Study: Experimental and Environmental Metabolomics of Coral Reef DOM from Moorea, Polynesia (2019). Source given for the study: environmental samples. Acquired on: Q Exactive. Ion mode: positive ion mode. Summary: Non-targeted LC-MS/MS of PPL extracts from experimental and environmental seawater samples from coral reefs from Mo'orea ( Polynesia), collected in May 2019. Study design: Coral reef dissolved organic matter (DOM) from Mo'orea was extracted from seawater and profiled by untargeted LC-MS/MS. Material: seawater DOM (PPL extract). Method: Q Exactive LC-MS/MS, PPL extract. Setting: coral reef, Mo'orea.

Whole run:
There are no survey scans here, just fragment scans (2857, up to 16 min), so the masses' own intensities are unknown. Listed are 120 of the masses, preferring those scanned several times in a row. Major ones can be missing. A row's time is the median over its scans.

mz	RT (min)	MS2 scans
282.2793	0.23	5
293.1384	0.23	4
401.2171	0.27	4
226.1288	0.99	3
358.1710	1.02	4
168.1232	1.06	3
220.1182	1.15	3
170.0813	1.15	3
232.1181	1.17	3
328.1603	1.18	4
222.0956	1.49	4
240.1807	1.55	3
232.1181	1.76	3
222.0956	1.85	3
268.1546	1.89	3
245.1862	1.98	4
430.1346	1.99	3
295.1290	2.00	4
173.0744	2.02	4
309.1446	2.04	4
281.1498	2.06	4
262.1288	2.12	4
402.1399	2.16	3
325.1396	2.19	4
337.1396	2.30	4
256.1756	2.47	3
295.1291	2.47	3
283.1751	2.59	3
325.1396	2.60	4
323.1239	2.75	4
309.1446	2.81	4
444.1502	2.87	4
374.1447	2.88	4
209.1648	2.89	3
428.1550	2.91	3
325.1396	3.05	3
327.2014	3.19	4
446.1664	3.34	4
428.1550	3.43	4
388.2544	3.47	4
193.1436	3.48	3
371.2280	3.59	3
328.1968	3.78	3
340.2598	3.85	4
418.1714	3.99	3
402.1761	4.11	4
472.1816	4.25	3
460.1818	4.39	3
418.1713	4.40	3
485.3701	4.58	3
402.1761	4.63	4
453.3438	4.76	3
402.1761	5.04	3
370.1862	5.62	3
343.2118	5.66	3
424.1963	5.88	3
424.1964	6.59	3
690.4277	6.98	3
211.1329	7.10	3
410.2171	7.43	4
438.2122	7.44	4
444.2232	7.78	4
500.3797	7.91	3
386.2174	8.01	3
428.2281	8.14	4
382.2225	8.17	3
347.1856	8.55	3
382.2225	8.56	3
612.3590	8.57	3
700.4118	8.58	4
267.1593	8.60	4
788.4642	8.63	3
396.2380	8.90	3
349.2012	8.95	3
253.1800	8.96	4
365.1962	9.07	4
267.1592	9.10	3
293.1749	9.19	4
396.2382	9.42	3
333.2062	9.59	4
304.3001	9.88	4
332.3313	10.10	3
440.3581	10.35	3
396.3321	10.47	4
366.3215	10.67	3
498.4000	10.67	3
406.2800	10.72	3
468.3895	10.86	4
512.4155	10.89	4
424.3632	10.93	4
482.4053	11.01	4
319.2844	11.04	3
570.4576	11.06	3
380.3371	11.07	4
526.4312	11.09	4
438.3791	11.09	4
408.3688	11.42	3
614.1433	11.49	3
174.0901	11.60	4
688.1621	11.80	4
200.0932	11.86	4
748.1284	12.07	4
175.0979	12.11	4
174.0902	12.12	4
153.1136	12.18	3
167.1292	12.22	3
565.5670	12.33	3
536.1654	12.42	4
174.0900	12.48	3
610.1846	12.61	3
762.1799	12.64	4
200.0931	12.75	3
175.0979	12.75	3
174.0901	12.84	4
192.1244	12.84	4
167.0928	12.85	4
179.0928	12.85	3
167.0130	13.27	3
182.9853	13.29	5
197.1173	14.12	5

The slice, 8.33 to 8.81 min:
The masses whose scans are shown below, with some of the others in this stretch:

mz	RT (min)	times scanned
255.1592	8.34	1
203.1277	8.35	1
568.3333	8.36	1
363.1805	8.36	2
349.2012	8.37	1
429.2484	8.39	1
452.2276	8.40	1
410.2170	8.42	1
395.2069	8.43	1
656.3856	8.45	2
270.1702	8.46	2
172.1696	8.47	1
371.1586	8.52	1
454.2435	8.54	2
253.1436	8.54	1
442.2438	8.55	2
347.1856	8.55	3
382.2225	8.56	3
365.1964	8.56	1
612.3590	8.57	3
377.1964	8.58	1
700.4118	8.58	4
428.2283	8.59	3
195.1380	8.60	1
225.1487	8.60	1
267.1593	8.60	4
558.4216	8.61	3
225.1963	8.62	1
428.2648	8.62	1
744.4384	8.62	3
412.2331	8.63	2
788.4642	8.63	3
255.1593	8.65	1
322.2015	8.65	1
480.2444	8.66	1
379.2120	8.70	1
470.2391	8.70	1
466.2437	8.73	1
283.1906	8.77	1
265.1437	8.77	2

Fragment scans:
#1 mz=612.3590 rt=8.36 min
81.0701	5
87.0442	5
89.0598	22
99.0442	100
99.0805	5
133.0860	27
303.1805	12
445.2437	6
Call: Ion C28H54NO13+, likely [M+NH4]+ of C28H50O13; structure open. Class: Carboxylic acids and derivatives.
Peaks: 81.0701 C6H9+ | 87.0442 C4H7O2+ | 89.0598 C4H9O2+ | 99.0442 C5H7O2+ | 99.0805 C6H11O+ | 133.0860 C6H13O3+ | 303.1805 C15H27O6+

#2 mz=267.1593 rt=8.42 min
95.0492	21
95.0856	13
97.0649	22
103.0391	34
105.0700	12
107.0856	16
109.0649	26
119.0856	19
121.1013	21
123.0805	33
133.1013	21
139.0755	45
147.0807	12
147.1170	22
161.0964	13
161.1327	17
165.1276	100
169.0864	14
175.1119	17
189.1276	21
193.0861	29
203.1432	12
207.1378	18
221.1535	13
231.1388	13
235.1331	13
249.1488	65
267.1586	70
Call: Composition C15H23O4+; not identified further.
Peaks: 95.0492 C6H7O+ | 95.0856 C7H11+ | 97.0649 C6H9O+ | 103.0391 C4H7O3+ | 105.0700 C8H9+ | 107.0856 C8H11+ | 109.0649 C7H9O+ | 119.0856 C9H11+ | 121.1013 C9H13+ | 123.0805 C8H11O+ | 133.1013 C10H13+ | 139.0755 C8H11O2+ | 147.0807 C10H11O+ | 147.1170 C11H15+ | 161.0964 C11H13O+ | 161.1327 C12H17+ | 165.1276 C11H17O+ | 169.0864 C9H13O3+ (loss of C6H10O) | 175.1119 C12H15O+ (loss of C3H8O3) | 189.1276 C13H17O+ (loss of C2H6O3) | 193.0861 C11H13O3+ (loss of C4H10O) | 203.1432 C14H19O+ (loss of CH2O2 + H2O) | 207.1378 C13H19O2+ (loss of C2H4O2) | 221.1535 C14H21O2+ (loss of CH2O2) | 231.1388 C15H19O2+ (loss of 2 H2O) | 235.1331 C14H19O3+ (loss of CH4O) | 249.1488 C15H21O3+ (loss of H2O) | 267.1586 precursor

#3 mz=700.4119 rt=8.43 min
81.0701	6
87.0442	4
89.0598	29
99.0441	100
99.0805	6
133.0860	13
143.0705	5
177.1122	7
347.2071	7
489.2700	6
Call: Ion C32H62NO15+, likely [M+NH4]+ of C32H58O15; structure open. Class: Carboxylic acids and derivatives.
Peaks: 81.0701 C6H9+ | 87.0442 C4H7O2+ | 89.0598 C4H9O2+ | 99.0441 C5H7O2+ | 99.0805 C6H11O+ | 133.0860 C6H13O3+ | 143.0705 C7H11O3+ | 177.1122 C8H17O4+ | 347.2071 C17H31O7+

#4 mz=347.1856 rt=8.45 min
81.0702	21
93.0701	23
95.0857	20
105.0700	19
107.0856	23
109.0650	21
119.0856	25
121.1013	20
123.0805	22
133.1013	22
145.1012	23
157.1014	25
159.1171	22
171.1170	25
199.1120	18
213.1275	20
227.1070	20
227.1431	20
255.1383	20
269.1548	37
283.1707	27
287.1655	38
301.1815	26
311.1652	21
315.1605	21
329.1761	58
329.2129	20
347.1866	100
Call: Composition C20H27O5+; not identified further.
Peaks: 81.0702 C6H9+ | 93.0701 C7H9+ | 95.0857 C7H11+ | 105.0700 C8H9+ | 107.0856 C8H11+ | 109.0650 C7H9O+ | 119.0856 C9H11+ | 121.1013 C9H13+ | 123.0805 C8H11O+ | 133.1013 C10H13+ | 145.1012 C11H13+ | 157.1014 C12H13+ | 159.1171 C12H15+ | 171.1170 C13H15+ | 199.1120 C14H15O+ | 213.1275 C15H17O+ | 227.1070 C15H15O2+ | 227.1431 C16H19O+ | 255.1383 C17H19O2+ (loss of C3H8O3) | 269.1548 C18H21O2+ (loss of C2H6O3) | 287.1655 C18H23O3+ (loss of C2H4O2) | 311.1652 C20H23O3+ (loss of 2 H2O) | 315.1605 C19H23O4+ (loss of CH4O) | 329.1761 C20H25O4+ (loss of H2O) | 347.1866 precursor

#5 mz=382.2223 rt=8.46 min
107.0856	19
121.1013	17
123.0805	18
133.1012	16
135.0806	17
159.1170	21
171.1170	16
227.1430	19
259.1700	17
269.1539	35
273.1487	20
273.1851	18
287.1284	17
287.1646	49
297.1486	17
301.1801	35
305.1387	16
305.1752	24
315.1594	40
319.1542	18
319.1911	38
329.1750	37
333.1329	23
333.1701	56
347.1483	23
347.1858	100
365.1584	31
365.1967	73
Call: Ion C20H32NO6+, likely [M+NH4]+ of C20H28O6; structure open.
Peaks: 107.0856 C8H11+ | 121.1013 C9H13+ | 123.0805 C8H11O+ | 133.1012 C10H13+ | 135.0806 C9H11O+ | 159.1170 C12H15+ | 171.1170 C13H15+ | 259.1700 C17H23O2+ | 269.1539 C18H21O2+ | 273.1487 C17H21O3+ | 273.1851 C18H25O2+ | 287.1284 C17H19O4+ | 287.1646 C18H23O3+ | 297.1486 C19H21O3+ | 301.1801 C19H25O3+ | 305.1387 C17H21O5+ | 305.1752 C18H25O4+ (loss of C2H7NO2) | 315.1594 C19H23O4+ | 319.1542 C18H23O5+ | 319.1911 C19H27O4+ (loss of CH5NO2) | 329.1750 C20H25O4+ (loss of 2 H2O + NH3) | 333.1701 C19H25O5+ | 347.1858 C20H27O5+ (loss of H2O + NH3) | 365.1967 C20H29O6+ (loss of NH3)

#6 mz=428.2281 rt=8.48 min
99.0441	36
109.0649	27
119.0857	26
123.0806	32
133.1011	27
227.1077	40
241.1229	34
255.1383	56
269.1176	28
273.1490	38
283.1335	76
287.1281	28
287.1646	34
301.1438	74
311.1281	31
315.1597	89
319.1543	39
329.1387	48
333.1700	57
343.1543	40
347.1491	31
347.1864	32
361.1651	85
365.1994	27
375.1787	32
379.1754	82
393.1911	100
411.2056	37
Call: Ion C21H34NO8+, likely [M+NH4]+ of C21H30O8; structure open.
Peaks: 99.0441 C5H7O2+ | 109.0649 C7H9O+ | 119.0857 C9H11+ | 123.0806 C8H11O+ | 133.1011 C10H13+ | 227.1077 C15H15O2+ | 283.1335 C18H19O3+ | 287.1646 C18H23O3+ | 301.1438 C18H21O4+ | 311.1281 C19H19O4+ | 315.1597 C19H23O4+ | 319.1543 C18H23O5+ | 329.1387 C19H21O5+ | 333.1700 C19H25O5+ | 343.1543 C20H23O5+ | 347.1491 C19H23O6+ | 347.1864 C20H27O5+ | 361.1651 C20H25O6+ | 379.1754 C20H27O7+ | 393.1911 C21H29O7+ (loss of H2O + NH3)

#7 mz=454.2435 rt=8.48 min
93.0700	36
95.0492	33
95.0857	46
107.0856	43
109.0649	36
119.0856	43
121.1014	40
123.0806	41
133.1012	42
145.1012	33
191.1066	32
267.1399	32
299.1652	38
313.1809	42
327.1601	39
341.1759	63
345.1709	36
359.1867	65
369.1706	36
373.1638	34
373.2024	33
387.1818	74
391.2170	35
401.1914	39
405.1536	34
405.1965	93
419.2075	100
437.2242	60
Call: Composition C23H36NO8+; not identified further. Class: Prenol lipids.
Peaks: 93.0700 C7H9+ | 95.0492 C6H7O+ | 95.0857 C7H11+ | 107.0856 C8H11+ | 109.0649 C7H9O+ | 119.0856 C9H11+ | 121.1014 C9H13+ | 123.0806 C8H11O+ | 133.1012 C10H13+ | 145.1012 C11H13+ | 191.1066 C12H15O2+ | 313.1809 C20H25O3+ | 327.1601 C20H23O4+ | 341.1759 C21H25O4+ | 345.1709 C20H25O5+ | 359.1867 C21H27O5+ | 369.1706 C22H25O5+ | 373.1638 C21H25O6+ | 373.2024 C22H29O5+ | 387.1818 C22H27O6+ | 419.2075 C23H31O7+ (loss of H2O + NH3)

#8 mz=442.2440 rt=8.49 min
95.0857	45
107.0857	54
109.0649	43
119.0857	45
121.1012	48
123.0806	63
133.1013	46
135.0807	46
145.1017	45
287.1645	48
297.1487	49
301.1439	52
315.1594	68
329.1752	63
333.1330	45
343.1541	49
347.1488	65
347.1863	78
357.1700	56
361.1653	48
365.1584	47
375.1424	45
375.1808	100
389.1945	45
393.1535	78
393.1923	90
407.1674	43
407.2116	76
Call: Ion C22H36NO8+, likely [M+NH4]+ of C22H32O8; structure open.
Peaks: 95.0857 C7H11+ | 107.0857 C8H11+ | 109.0649 C7H9O+ | 119.0857 C9H11+ | 121.1012 C9H13+ | 123.0806 C8H11O+ | 133.1013 C10H13+ | 135.0807 C9H11O+ | 145.1017 C11H13+ | 297.1487 C19H21O3+ | 315.1594 C19H23O4+ | 329.1752 C20H25O4+ | 343.1541 C20H23O5+ | 347.1488 C19H23O6+ | 347.1863 C20H27O5+ | 357.1700 C21H25O5+ | 361.1653 C20H25O6+ | 365.1584 C19H25O7+ | 375.1808 C21H27O6+ | 393.1923 C21H29O7+

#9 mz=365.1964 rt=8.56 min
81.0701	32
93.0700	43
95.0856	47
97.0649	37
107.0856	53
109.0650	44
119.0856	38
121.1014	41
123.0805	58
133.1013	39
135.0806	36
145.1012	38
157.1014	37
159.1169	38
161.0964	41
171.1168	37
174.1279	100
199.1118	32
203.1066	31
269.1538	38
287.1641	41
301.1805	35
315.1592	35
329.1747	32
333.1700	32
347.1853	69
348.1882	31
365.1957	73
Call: Comes out with scan 5, and together they fit one molecule, C20H28O6, as [M+NH4]+ there and [M+H]+ here. The ion is then C20H29O6+.
Peaks: 81.0701 C6H9+ | 93.0700 C7H9+ | 95.0856 C7H11+ | 97.0649 C6H9O+ | 107.0856 C8H11+ | 109.0650 C7H9O+ | 119.0856 C9H11+ | 121.1014 C9H13+ | 123.0805 C8H11O+ | 133.1013 C10H13+ | 135.0806 C9H11O+ | 145.1012 C11H13+ | 157.1014 C12H13+ | 159.1169 C12H15+ | 161.0964 C11H13O+ | 171.1168 C13H15+ | 199.1118 C14H15O+ | 203.1066 C13H15O2+ | 269.1538 C18H21O2+ | 287.1641 C18H23O3+ (loss of C2H6O3) | 301.1805 C19H25O3+ (loss of CH2O2 + H2O) | 315.1592 C19H23O4+ | 329.1747 C20H25O4+ (loss of 2 H2O) | 333.1700 C19H25O5+ (loss of CH4O) | 347.1853 C20H27O5+ (loss of H2O) | 365.1957 precursor

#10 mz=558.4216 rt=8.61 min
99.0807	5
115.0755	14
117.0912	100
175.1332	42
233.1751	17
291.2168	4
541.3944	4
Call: [M+NH4]+ of C27H56O10; best candidate, uncertain: PPG (9), CC(O)COC(C)COC(C)COC(C)COC(C)COC(C)COC(C)COC(C)COC(C)CO. Class: Organooxygen compounds.
Peaks: 99.0807 C6H11O+ | 115.0755 C6H11O2+ | 117.0912 C6H13O2+ | 175.1332 C9H19O3+ | 233.1751 C12H25O4+ | 291.2168 C15H31O5+ | 541.3944 C27H57O10+ (loss of NH3)
Structure candidates for C27H56O10 [M+NH4]+, most likely first: 66% PPG (9), CC(O)COC(C)COC(C)COC(C)COC(C)COC(C)COC(C)COC(C)COC(C)CO | 34% none of these

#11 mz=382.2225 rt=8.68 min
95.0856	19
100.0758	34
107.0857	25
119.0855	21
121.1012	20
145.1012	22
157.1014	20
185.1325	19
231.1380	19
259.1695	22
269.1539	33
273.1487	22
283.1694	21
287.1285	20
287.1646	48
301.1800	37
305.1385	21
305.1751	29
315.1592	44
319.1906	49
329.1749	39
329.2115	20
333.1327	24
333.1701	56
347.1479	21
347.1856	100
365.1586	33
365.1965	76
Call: Composition C20H32NO6+; not identified further.
Peaks: 95.0856 C7H11+ | 107.0857 C8H11+ | 119.0855 C9H11+ | 121.1012 C9H13+ | 145.1012 C11H13+ | 157.1014 C12H13+ | 185.1325 C14H17+ | 231.1380 C15H19O2+ | 259.1695 C17H23O2+ | 269.1539 C18H21O2+ | 273.1487 C17H21O3+ | 283.1694 C19H23O2+ | 287.1285 C17H19O4+ | 287.1646 C18H23O3+ | 301.1800 C19H25O3+ | 305.1385 C17H21O5+ | 305.1751 C18H25O4+ (loss of C2H7NO2) | 315.1592 C19H23O4+ | 319.1906 C19H27O4+ (loss of CH5NO2) | 329.1749 C20H25O4+ (loss of 2 H2O + NH3) | 333.1701 C19H25O5+ | 347.1856 C20H27O5+ (loss of H2O + NH3) | 365.1965 C20H29O6+ (loss of NH3)

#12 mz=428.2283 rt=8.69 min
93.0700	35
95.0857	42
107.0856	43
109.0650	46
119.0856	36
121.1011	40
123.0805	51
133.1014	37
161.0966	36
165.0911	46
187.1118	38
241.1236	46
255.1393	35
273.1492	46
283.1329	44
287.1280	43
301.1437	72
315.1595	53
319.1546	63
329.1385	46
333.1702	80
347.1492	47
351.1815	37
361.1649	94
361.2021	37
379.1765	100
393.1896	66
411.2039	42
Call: Ion C21H34NO8+, likely [M+NH4]+ of C21H30O8; structure open.
Peaks: 93.0700 C7H9+ | 95.0857 C7H11+ | 107.0856 C8H11+ | 109.0650 C7H9O+ | 119.0856 C9H11+ | 121.1011 C9H13+ | 123.0805 C8H11O+ | 133.1014 C10H13+ | 161.0966 C11H13O+ | 165.0911 C10H13O2+ | 187.1118 C13H15O+ | 283.1329 C18H19O3+ | 301.1437 C18H21O4+ | 315.1595 C19H23O4+ | 319.1546 C18H23O5+ | 329.1385 C19H21O5+ | 333.1702 C19H25O5+ | 347.1492 C19H23O6+ | 351.1815 C19H27O6+ (loss of C2H7NO2) | 361.1649 C20H25O6+ | 379.1765 C20H27O7+

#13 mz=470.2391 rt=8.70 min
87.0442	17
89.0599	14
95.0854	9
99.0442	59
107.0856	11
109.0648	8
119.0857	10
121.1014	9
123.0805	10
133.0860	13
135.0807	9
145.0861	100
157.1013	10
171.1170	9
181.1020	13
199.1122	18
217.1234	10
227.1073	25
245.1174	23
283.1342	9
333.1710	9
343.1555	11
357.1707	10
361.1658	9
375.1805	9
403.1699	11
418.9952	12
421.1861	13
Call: Ion C23H36NO9+, likely [M+NH4]+ of C23H32O9; structure open.
Peaks: 87.0442 C4H7O2+ | 89.0599 C4H9O2+ | 95.0854 C7H11+ | 99.0442 C5H7O2+ | 107.0856 C8H11+ | 109.0648 C7H9O+ | 119.0857 C9H11+ | 121.1014 C9H13+ | 123.0805 C8H11O+ | 133.0860 C6H13O3+ | 135.0807 C9H11O+ | 145.0861 C7H13O3+ | 157.1013 C12H13+ | 171.1170 C13H15+ | 181.1020 C14H13+ | 199.1122 C14H15O+ | 217.1234 C14H17O2+ | 227.1073 C15H15O2+ | 245.1174 C15H17O3+ | 333.1710 C19H25O5+ | 343.1555 C20H23O5+ | 357.1707 C21H25O5+ | 361.1658 C20H25O6+ | 375.1805 C21H27O6+ | 421.1861 C22H29O8+

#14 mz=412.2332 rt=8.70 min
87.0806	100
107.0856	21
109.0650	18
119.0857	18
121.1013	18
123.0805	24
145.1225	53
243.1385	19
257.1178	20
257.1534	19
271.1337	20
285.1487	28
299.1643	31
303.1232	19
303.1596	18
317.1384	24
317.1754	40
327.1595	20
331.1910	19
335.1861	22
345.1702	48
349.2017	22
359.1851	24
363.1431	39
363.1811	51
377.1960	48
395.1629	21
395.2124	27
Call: Ion C21H34NO7+, likely [M+NH4]+ of C21H30O7; structure open.
Peaks: 87.0806 C5H11O+ | 107.0856 C8H11+ | 109.0650 C7H9O+ | 119.0857 C9H11+ | 121.1013 C9H13+ | 123.0805 C8H11O+ | 145.1225 C8H17O2+ | 285.1487 C18H21O3+ | 299.1643 C19H23O3+ | 303.1596 C18H23O4+ | 317.1384 C18H21O5+ | 317.1754 C19H25O4+ | 327.1595 C20H23O4+ | 331.1910 C20H27O4+ | 335.1861 C19H27O5+ (loss of C2H7NO2) | 345.1702 C20H25O5+ | 349.2017 C20H29O5+ (loss of CH5NO2) | 359.1851 C21H27O5+ (loss of 2 H2O + NH3) | 363.1811 C20H27O6+ | 377.1960 C21H29O6+ (loss of H2O + NH3)

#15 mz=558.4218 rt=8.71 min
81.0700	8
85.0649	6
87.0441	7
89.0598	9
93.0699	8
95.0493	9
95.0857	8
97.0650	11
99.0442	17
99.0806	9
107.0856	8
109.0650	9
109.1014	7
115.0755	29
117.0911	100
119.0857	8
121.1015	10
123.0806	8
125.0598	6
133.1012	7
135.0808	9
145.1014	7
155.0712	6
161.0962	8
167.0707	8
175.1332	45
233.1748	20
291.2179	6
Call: Likely PPG (9), CC(O)COC(C)COC(C)COC(C)COC(C)COC(C)COC(C)COC(C)COC(C)CO or a close isomer (C27H56O10, [M+NH4]+). Class: Organooxygen compounds. This scan alone may not settle the call.
Peaks: 81.0700 C6H9+ | 85.0649 C5H9O+ | 87.0441 C4H7O2+ | 89.0598 C4H9O2+ | 93.0699 C7H9+ | 95.0493 C6H7O+ | 95.0857 C7H11+ | 97.0650 C6H9O+ | 99.0442 C5H7O2+ | 99.0806 C6H11O+ | 107.0856 C8H11+ | 109.0650 C7H9O+ | 109.1014 C8H13+ | 115.0755 C6H11O2+ | 117.0911 C6H13O2+ | 119.0857 C9H11+ | 121.1015 C9H13+ | 123.0806 C8H11O+ | 125.0598 C7H9O2+ | 133.1012 C10H13+ | 135.0808 C9H11O+ | 145.1014 C11H13+ | 155.0712 C8H11O3+ | 161.0962 C11H13O+ | 167.0707 C9H11O3+ | 175.1332 C9H19O3+ | 233.1748 C12H25O4+ | 291.2179 C15H31O5+
Structure candidates for C27H56O10 [M+NH4]+, most likely first: 32% PPG (9), CC(O)COC(C)COC(C)COC(C)COC(C)COC(C)COC(C)COC(C)COC(C)CO | 68% none of these

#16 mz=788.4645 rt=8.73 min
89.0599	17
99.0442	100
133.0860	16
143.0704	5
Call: Ion C36H70NO17+, likely [M+NH4]+ of C36H66O17; structure open.
Peaks: 89.0599 C4H9O2+ | 99.0442 C5H7O2+ | 133.0860 C6H13O3+ | 143.0704 C7H11O3+

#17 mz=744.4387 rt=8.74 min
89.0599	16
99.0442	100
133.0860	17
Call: Ion C34H66NO16+, likely [M+NH4]+ of C34H62O16; structure open.
Peaks: 89.0599 C4H9O2+ | 99.0442 C5H7O2+ | 133.0860 C6H13O3+

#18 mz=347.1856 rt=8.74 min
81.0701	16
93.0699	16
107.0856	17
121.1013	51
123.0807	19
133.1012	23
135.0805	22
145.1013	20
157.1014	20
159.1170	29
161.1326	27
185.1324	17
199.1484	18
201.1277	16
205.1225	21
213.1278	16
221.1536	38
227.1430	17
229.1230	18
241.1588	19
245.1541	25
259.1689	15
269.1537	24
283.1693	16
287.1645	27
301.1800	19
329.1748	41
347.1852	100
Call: This mass peaks at the same time as that of scan 5, and the two masses fit one molecule, C20H28O6, as [M+NH4]+ there and [M+H-H2O]+ here. The ion is then C20H27O5+.
Peaks: 81.0701 C6H9+ | 93.0699 C7H9+ | 107.0856 C8H11+ | 121.1013 C9H13+ | 123.0807 C8H11O+ | 133.1012 C10H13+ | 135.0805 C9H11O+ | 145.1013 C11H13+ | 157.1014 C12H13+ | 159.1170 C12H15+ | 161.1326 C12H17+ | 185.1324 C14H17+ | 199.1484 C15H19+ | 201.1277 C14H17O+ | 205.1225 C13H17O2+ | 213.1278 C15H17O+ | 221.1536 C14H21O2+ | 227.1430 C16H19O+ | 229.1230 C15H17O2+ | 241.1588 C17H21O+ | 245.1541 C16H21O2+ | 259.1689 C17H23O2+ (loss of C3H4O3) | 269.1537 C18H21O2+ (loss of C2H6O3) | 283.1693 C19H23O2+ (loss of CH2O2 + H2O) | 287.1645 C18H23O3+ (loss of C2H4O2) | 301.1800 C19H25O3+ (loss of CH2O2) | 329.1748 C20H25O4+ (loss of H2O) | 347.1852 precursor

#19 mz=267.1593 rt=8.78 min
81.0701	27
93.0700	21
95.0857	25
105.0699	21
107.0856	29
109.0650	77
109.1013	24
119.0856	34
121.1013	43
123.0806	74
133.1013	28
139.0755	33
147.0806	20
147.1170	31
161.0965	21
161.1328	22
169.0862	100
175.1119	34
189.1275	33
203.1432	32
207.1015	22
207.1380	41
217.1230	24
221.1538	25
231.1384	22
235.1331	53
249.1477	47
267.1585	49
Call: Composition C15H23O4+; not identified further.
Peaks: 81.0701 C6H9+ | 93.0700 C7H9+ | 95.0857 C7H11+ | 105.0699 C8H9+ | 107.0856 C8H11+ | 109.0650 C7H9O+ | 109.1013 C8H13+ | 119.0856 C9H11+ | 121.1013 C9H13+ | 123.0806 C8H11O+ | 133.1013 C10H13+ | 139.0755 C8H11O2+ | 147.0806 C10H11O+ | 147.1170 C11H15+ | 161.0965 C11H13O+ | 161.1328 C12H17+ | 169.0862 C9H13O3+ (loss of C6H10O) | 175.1119 C12H15O+ (loss of C3H8O3) | 189.1275 C13H17O+ (loss of C2H6O3) | 203.1432 C14H19O+ (loss of CH2O2 + H2O) | 207.1015 C12H15O3+ (loss of C3H8O) | 207.1380 C13H19O2+ (loss of C2H4O2) | 217.1230 C14H17O2+ | 221.1538 C14H21O2+ (loss of CH2O2) | 231.1384 C15H19O2+ (loss of 2 H2O) | 235.1331 C14H19O3+ (loss of CH4O) | 267.1585 precursor

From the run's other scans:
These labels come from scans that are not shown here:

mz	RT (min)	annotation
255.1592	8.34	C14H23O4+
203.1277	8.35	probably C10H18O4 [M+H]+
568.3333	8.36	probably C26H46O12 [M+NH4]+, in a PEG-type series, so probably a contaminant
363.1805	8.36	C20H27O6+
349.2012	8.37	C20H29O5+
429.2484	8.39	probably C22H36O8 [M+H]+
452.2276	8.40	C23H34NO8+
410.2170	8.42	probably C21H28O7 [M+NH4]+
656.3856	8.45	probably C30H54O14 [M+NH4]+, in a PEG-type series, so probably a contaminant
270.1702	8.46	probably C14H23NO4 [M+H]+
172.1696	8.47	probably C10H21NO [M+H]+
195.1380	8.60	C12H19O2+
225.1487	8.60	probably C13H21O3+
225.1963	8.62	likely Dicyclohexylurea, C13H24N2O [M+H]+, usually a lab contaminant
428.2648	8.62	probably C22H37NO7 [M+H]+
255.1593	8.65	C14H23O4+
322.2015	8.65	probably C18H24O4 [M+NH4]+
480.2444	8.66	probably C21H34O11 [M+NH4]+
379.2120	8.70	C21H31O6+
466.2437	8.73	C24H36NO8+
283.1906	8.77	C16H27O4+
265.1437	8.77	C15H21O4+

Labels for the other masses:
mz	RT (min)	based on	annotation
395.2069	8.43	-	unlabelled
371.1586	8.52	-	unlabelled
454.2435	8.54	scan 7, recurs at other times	C23H36NO8+ (perhaps background, or a peak's tail)
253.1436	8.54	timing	probably [M+H-NH3]+ of the molecule that gives 270.1702 (C14H23NO4)
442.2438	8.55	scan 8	probably C22H32O8 [M+NH4]+
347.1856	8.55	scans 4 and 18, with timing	probably [M+H-H2O]+ of the molecule that gives 365.1964 (C20H28O6)
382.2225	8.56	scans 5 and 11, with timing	probably [M+NH4]+ of the molecule that gives 365.1964 (C20H28O6)
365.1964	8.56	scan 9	probably C20H28O6 [M+H]+
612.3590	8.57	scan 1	probably C28H50O13 [M+NH4]+, in a PEG-type series, so probably a contaminant
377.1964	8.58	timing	probably [M+H-H2O]+ of the molecule that gives 412.2331 (C21H30O7)
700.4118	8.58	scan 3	probably C32H58O15 [M+NH4]+, in a PEG-type series, so probably a contaminant
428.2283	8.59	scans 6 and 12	probably C21H30O8 [M+NH4]+
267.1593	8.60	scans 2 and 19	C15H23O4+
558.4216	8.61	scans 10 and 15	likely PPG (9) or an isomer, C27H56O10 [M+NH4]+, usually a lab contaminant
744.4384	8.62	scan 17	probably C34H62O16 [M+NH4]+, in a PEG-type series, so probably a contaminant
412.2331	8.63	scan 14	probably C21H30O7 [M+NH4]+
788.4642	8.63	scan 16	probably C36H66O17 [M+NH4]+, in a PEG-type series, so probably a contaminant
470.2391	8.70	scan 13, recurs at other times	probably C23H32O9 [M+NH4]+ (perhaps background, or a peak's tail)

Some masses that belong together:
- At 8.46 min, 2 masses probably come from one molecule, C14H23NO4: 270.1702 [M+H]+ and 253.1436 [M+H-NH3]+.
- At 8.56 min, 3 masses probably come from one molecule, C20H28O6: 365.1964 [M+H]+, 382.2225 [M+NH4]+ and 347.1856 [M+H-H2O]+.
- At 8.63 min, 2 masses probably come from one molecule, C21H30O7: 412.2331 [M+NH4]+ and 377.1964 [M+H-H2O]+.